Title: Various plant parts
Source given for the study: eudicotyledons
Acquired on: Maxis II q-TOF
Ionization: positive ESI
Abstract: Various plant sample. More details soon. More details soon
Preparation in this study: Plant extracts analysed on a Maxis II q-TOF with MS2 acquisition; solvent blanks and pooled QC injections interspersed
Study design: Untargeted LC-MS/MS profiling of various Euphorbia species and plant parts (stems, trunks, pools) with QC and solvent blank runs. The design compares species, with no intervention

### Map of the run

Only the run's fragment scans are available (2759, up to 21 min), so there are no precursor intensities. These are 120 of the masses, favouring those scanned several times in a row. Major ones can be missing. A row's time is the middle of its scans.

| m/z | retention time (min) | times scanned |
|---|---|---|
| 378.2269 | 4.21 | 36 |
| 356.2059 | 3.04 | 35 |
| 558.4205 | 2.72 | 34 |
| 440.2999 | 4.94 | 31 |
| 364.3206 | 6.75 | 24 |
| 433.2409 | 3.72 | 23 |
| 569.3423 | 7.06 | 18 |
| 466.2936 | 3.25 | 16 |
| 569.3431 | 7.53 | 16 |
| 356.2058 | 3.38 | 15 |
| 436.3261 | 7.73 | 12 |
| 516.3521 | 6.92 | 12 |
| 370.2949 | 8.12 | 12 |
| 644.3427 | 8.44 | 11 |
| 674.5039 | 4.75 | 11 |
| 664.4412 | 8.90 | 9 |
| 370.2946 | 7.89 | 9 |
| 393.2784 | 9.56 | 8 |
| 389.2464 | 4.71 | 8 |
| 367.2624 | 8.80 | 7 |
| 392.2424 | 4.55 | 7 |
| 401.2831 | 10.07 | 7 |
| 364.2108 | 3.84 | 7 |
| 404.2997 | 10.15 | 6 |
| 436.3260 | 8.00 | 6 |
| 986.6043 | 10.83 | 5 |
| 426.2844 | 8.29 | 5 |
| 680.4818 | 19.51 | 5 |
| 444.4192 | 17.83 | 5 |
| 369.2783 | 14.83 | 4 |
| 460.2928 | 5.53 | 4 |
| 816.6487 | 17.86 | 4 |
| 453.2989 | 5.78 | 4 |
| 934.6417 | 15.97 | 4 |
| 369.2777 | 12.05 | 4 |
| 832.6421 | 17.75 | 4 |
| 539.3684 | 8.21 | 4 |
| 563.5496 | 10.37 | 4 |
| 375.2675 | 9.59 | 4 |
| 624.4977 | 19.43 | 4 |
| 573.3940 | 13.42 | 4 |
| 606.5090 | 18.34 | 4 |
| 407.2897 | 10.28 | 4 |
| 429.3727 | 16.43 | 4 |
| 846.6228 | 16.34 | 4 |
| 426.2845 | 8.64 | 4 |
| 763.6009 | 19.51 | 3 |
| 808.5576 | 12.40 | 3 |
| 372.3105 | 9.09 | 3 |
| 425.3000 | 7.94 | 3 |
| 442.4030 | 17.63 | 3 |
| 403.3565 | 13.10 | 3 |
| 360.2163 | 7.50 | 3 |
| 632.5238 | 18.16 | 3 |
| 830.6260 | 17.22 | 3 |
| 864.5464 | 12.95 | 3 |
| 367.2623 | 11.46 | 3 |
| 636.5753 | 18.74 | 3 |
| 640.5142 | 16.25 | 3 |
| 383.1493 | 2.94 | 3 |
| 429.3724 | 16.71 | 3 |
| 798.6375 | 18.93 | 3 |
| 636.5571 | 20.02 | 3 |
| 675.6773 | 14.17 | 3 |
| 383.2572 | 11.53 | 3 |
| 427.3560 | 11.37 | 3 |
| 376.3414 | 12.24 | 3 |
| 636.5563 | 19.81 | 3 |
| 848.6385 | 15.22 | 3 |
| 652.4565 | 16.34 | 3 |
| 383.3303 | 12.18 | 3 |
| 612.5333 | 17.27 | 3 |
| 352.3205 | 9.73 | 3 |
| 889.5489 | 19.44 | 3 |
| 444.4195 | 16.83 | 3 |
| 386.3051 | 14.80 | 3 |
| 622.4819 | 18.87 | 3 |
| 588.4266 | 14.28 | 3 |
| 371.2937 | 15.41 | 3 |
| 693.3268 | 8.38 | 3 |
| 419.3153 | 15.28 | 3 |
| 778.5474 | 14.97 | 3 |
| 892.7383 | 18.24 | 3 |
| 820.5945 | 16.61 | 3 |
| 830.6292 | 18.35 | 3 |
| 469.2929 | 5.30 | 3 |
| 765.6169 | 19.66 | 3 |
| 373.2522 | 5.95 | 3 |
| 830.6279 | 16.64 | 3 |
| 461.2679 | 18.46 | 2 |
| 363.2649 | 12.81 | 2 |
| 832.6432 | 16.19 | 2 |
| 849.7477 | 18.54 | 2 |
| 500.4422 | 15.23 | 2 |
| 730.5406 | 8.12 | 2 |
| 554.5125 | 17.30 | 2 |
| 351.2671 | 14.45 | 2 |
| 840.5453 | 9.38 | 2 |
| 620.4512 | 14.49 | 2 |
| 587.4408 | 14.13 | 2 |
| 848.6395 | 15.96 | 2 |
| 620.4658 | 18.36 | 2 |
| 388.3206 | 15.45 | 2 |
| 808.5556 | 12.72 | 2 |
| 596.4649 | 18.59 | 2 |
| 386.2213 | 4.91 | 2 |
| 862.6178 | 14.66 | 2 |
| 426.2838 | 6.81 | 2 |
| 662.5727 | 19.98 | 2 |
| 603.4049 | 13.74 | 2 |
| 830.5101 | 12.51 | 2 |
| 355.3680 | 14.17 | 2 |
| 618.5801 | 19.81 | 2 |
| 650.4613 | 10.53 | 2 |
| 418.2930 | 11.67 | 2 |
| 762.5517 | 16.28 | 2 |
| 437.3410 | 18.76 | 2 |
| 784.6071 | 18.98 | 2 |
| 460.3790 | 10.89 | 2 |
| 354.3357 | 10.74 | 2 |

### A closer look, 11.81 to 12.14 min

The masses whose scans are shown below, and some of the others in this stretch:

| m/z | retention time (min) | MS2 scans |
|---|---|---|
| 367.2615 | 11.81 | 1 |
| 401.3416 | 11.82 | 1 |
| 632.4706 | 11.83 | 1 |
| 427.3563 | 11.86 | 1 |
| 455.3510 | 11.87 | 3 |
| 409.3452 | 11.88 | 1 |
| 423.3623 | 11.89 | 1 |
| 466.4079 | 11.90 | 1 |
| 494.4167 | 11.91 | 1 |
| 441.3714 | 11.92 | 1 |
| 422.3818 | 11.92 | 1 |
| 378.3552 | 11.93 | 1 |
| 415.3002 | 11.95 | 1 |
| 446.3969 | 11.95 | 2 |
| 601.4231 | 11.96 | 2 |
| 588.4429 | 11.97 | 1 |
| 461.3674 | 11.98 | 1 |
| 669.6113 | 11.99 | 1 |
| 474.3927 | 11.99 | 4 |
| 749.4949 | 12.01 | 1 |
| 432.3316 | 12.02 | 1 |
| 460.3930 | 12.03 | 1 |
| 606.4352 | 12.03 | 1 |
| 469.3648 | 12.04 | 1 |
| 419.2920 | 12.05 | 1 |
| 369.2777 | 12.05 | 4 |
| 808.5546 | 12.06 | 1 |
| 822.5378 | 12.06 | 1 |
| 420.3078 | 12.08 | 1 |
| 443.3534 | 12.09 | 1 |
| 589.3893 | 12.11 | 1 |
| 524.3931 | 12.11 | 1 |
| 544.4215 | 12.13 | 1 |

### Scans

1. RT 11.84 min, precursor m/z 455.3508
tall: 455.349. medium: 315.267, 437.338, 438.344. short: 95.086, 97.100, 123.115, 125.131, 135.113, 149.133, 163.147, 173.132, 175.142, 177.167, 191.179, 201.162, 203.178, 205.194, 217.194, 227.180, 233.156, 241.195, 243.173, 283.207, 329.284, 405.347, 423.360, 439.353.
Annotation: Composition C30H47O3+; not identified further.
Peak assignments:
- 95.086 C7H11+
- 97.100 C7H13+
- 125.131 C9H17+
- 163.147 C12H19+
- 191.179 C14H23+
- 203.178 C15H23+
- 205.194 C15H25+
- 217.194 C16H25+
- 241.195 C18H25+
- 243.173 C17H23O+
- 315.267 C22H35O+
- 329.284 C23H37O+
- 437.338 C30H45O2+
- 455.349 precursor

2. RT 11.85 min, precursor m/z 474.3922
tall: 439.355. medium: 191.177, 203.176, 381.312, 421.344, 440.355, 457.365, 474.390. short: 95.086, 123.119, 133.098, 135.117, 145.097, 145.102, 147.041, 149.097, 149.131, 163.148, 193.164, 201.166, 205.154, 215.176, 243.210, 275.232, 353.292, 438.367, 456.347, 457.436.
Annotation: Composition C30H52NO3+; not identified further.
Peak assignments:
- 163.148 C12H19+
- 243.210 C18H27+
- 421.344 C30H45O+
- 439.355 C30H47O2+
- 457.365 C30H49O3+
- 474.390 precursor

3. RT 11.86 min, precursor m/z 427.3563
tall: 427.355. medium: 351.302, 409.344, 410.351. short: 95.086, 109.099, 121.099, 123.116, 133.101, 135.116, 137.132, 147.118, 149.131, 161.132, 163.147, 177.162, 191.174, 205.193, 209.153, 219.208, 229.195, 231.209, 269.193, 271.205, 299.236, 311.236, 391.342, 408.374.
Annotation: Composition C29H47O2+; not identified further.
Peak assignments:
- 137.132 C10H17+
- 163.147 C12H19+
- 177.162 C13H21+
- 209.153 C13H21O2+
- 229.195 C17H25+
- 231.209 C17H27+
- 271.205 C19H27O+
- 299.236 C21H31O+
- 311.236 C22H31O+
- 351.302 C26H39+
- 409.344 C29H45O+
- 427.355 precursor

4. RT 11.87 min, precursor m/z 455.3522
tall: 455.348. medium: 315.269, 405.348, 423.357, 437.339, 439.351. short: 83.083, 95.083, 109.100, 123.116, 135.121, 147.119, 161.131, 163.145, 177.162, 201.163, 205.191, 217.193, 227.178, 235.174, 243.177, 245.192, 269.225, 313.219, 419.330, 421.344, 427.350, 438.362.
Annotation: Composition C30H47O3+; not identified further.

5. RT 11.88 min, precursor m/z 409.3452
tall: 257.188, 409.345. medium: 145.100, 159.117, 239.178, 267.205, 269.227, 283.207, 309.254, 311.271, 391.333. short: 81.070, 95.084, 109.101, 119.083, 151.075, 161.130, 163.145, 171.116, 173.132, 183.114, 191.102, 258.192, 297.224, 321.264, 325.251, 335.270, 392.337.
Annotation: Composition C29H45O+; not identified further. Another ion of the same compound would help confirm this.
Peak assignments:
- 81.070 C6H9+
- 109.101 C8H13+
- 145.100 C11H13+
- 159.117 C12H15+
- 171.116 C13H15+
- 239.178 C18H23+
- 257.188 C18H25O+
- 269.227 C20H29+
- 311.271 C23H35+
- 325.251 C23H33O+
- 391.333 C29H43+
- 409.345 precursor

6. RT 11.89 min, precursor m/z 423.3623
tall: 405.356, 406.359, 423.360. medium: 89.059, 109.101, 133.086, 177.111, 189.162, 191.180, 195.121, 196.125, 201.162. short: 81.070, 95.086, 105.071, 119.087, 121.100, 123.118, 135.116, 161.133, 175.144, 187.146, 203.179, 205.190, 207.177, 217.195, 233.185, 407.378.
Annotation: Best ion formula, uncertain: C30H47O+. A better scan would help confirm this.

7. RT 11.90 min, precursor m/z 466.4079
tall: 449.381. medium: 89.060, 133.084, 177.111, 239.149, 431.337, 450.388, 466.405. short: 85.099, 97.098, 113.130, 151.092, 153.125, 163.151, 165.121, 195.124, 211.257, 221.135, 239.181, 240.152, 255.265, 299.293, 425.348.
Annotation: Losses from the precursor: NH3 to 449.381. By mass alone: 89.060 C4H9O2+.

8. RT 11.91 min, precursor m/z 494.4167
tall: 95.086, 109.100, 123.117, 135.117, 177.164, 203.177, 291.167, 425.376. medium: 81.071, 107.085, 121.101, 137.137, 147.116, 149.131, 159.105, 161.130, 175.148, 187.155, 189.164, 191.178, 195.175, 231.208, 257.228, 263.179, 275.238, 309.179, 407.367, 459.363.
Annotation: By mass alone: 107.085 C8H11+.

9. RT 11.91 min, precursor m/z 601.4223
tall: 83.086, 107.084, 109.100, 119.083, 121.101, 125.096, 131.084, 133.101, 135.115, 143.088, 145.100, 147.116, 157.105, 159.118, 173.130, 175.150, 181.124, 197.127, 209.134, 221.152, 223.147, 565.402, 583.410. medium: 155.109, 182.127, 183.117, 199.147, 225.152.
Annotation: Composition C40H57O4+; not identified further.

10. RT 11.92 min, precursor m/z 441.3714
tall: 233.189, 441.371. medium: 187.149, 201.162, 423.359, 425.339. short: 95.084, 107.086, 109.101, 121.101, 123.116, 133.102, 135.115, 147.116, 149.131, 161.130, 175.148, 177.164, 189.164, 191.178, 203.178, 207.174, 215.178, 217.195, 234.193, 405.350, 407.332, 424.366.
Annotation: Composition C30H49O2+; not identified further. Likely class: Prenol lipids.
Peak assignments:
- 107.086 C8H11+
- 109.101 C8H13+
- 189.164 C14H21+
- 191.178 C14H23+
- 201.162 C15H21+
- 203.178 C15H23+
- 207.174 C14H23O+
- 215.178 C16H23+
- 217.195 C16H25+
- 233.189 C16H25O+
- 405.350 C30H45+
- 423.359 C30H47O+
- 425.339 C29H45O2+
- 441.371 precursor

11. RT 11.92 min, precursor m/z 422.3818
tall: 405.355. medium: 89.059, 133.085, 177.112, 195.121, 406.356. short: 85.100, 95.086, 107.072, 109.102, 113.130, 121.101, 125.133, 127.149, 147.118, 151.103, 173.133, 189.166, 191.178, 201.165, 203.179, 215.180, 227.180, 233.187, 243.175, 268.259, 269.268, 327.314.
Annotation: Tentatively 2-[2-[2-(2-pentadecoxyethoxy)ethoxy]ethoxy]ethanol, CCCCCCCCCCCCCCCOCCOCCOCCOCCO or a related isomer (C23H48O5, [M+NH4]+). Likely class: Organooxygen compounds.
Peak assignments:
- 191.178 C14H23+
- 195.121 C8H19O5+
- 203.179 C15H23+
- 405.355 C23H49O5+

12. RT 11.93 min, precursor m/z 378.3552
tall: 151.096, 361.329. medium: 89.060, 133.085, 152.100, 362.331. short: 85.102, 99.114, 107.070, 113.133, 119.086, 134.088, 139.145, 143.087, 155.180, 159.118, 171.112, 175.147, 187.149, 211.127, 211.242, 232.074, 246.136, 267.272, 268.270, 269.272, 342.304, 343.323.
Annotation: Losses from the precursor: NH3 to 361.329. By mass alone: 107.070 C4H11O3+.

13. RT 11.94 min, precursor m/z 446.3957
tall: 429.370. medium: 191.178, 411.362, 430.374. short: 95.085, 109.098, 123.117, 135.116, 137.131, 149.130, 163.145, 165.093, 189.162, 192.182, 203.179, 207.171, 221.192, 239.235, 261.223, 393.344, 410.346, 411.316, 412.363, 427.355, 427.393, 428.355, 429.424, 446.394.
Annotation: C29H52NO2+; most likely C29H48O2 as [M+NH4]+. No structure assigned. A better scan would help confirm this.
Peak assignments:
- 95.085 C7H11+
- 191.178 C14H23+
- 203.179 C15H23+
- 411.362 C29H47O+
- 429.370 C29H49O2+
- 446.394 precursor

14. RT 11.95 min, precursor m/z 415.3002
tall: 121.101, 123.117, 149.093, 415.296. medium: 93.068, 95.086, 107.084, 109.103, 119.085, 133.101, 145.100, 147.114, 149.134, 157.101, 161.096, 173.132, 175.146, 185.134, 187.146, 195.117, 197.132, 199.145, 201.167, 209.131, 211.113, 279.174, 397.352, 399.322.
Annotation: By mass alone: 157.101 C12H13+, 119.085 C9H11+, 95.086 C7H11+.

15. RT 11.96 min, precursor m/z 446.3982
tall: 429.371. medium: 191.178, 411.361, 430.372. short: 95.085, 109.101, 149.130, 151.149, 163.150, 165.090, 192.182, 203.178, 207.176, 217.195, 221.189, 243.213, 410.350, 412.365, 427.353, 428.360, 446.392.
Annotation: C29H52NO2+; most likely C29H48O2 as [M+NH4]+. No structure assigned.
Peak assignments:
- 191.178 C14H23+
- 203.178 C15H23+
- 221.189 C15H25O+
- 411.361 C29H47O+
- 429.371 C29H49O2+
- 446.392 precursor

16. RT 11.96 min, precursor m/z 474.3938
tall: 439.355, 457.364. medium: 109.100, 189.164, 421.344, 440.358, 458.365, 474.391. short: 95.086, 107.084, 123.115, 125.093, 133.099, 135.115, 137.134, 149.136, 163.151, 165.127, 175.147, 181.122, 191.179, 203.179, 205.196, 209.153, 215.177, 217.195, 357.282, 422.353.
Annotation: C30H52NO3+; most likely C30H48O3 as [M+NH4]+. No structure assigned.
Peak assignments:
- 95.086 C7H11+
- 165.127 C11H17O+
- 181.122 C11H17O2+
- 189.164 C14H21+
- 191.179 C14H23+
- 203.179 C15H23+
- 209.153 C13H21O2+
- 217.195 C16H25+
- 421.344 C30H45O+
- 439.355 C30H47O2+
- 457.364 C30H49O3+
- 474.391 precursor

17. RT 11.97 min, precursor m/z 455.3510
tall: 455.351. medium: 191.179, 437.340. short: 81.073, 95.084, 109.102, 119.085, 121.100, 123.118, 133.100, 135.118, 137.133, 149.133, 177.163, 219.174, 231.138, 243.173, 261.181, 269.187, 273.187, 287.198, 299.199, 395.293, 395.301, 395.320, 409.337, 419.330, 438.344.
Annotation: C30H47O3+; most likely C30H46O3 as [M+H]+. No structure assigned.
Peak assignments:
- 191.179 C14H23+
- 219.174 C15H23O+
- 243.173 C17H23O+
- 287.198 C19H27O2+
- 395.293 C27H39O2+
- 419.330 C30H43O+
- 437.340 C30H45O2+
- 455.351 precursor

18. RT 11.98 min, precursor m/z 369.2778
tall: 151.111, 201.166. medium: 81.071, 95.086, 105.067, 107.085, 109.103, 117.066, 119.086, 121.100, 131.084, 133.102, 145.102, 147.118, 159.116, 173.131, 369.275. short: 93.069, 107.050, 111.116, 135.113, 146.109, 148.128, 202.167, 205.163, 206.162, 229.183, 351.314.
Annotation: Best ion formula, uncertain: C25H37O2+. This spectrum alone may not be enough to confirm it.
Peak assignments:
- 93.069 C7H9+
- 95.086 C7H11+
- 107.085 C8H11+
- 111.116 C8H15+
- 119.086 C9H11+
- 145.102 C11H13+
- 151.111 C10H15O+
- 159.116 C12H15+
- 369.275 precursor

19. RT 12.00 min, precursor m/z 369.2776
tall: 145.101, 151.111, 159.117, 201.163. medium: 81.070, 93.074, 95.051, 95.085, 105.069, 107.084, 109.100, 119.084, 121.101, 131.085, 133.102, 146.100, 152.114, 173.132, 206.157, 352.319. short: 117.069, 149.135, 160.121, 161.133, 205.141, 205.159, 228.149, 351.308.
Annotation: Composition C25H37O2+; not identified further.
Peak assignments:
- 81.070 C6H9+
- 95.085 C7H11+
- 105.069 C8H9+
- 109.100 C8H13+
- 117.069 C9H9+
- 131.085 C10H11+
- 145.101 C11H13+
- 151.111 C10H15O+
- 159.117 C12H15+
- 201.163 C15H21+
- 205.159 C14H21O+

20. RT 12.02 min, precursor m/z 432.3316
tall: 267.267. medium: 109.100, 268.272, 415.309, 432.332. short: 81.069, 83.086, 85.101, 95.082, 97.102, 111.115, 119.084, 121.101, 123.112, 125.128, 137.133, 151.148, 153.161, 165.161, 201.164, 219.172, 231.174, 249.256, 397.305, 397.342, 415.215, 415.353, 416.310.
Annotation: Candidate ion formulas, none certain: C23H46NO6+, score 0.53. If C23H46NO6+: assigned product ions: 267.267 C18H35O+, 249.256 C18H33+, 137.133 C10H17+, 119.084 C9H11+, 109.100 C8H13+, 85.101 C6H13+.

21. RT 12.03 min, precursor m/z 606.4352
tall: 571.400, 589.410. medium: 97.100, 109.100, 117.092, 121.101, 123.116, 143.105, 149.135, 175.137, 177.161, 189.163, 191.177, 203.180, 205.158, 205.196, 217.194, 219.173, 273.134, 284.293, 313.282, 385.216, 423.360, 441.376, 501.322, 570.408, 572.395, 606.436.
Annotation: Losses from the precursor: NH3 to 589.410.

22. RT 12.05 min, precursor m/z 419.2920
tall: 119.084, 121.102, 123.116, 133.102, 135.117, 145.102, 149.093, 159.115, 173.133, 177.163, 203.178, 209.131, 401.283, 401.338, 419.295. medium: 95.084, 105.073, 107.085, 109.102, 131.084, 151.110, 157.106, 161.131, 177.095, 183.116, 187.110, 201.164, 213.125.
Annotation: By mass alone: 119.084 C9H11+, 109.102 C8H13+, 107.085 C8H11+.

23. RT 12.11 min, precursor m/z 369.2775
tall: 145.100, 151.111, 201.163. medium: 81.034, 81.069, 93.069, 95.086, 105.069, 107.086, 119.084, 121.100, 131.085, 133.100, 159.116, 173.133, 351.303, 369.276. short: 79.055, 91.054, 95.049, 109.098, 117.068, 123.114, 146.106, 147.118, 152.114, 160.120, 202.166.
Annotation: Composition C25H37O2+; not identified further. Likely class: Prenol lipids.
Peak assignments:
- 79.055 C6H7+
- 81.069 C6H9+
- 93.069 C7H9+
- 95.049 C6H7O+
- 95.086 C7H11+
- 105.069 C8H9+
- 107.086 C8H11+
- 131.085 C10H11+
- 145.100 C11H13+
- 151.111 C10H15O+
- 159.116 C12H15+
- 201.163 C15H21+
- 369.276 precursor

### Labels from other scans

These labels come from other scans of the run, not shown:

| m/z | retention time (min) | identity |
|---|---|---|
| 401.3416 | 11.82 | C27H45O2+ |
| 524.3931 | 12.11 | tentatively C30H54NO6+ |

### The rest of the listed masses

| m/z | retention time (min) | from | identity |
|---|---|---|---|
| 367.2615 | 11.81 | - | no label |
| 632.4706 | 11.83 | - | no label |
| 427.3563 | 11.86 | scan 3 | C29H47O2+ |
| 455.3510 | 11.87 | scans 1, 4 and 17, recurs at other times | probably C30H46O3 [M+H]+ (perhaps background, or a peak's tail) |
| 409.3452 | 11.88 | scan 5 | probably C29H45O+ |
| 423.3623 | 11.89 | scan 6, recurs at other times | tentatively C30H47O+ (perhaps background, or a peak's tail) |
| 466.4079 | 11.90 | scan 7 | no label |
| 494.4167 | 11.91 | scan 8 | no label |
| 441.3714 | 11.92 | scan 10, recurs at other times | C30H49O2+ (perhaps background, or a peak's tail) |
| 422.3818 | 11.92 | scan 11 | tentatively 2-[2-[2-(2-pentadecoxyethoxy)ethoxy]ethoxy]ethanol or an isomer, C23H48O5 [M+NH4]+, usually a lab contaminant |
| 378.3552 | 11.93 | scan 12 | no label |
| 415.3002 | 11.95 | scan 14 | no label |
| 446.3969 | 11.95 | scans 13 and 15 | probably C29H48O2 [M+NH4]+ |
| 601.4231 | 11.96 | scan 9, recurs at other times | probably C40H57O4+ (perhaps background, or a peak's tail) |
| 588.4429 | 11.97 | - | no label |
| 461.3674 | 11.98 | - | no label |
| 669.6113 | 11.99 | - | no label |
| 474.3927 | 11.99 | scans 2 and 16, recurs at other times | probably C30H48O3 [M+NH4]+ (perhaps background, or a peak's tail) |
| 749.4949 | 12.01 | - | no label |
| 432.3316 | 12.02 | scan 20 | no label |
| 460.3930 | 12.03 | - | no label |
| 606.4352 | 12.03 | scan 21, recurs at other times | no label (perhaps background, or a peak's tail) |
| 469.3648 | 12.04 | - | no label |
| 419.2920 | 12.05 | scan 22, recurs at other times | no label (perhaps background, or a peak's tail) |
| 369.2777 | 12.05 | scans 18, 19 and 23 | tentatively C25H37O2+ |
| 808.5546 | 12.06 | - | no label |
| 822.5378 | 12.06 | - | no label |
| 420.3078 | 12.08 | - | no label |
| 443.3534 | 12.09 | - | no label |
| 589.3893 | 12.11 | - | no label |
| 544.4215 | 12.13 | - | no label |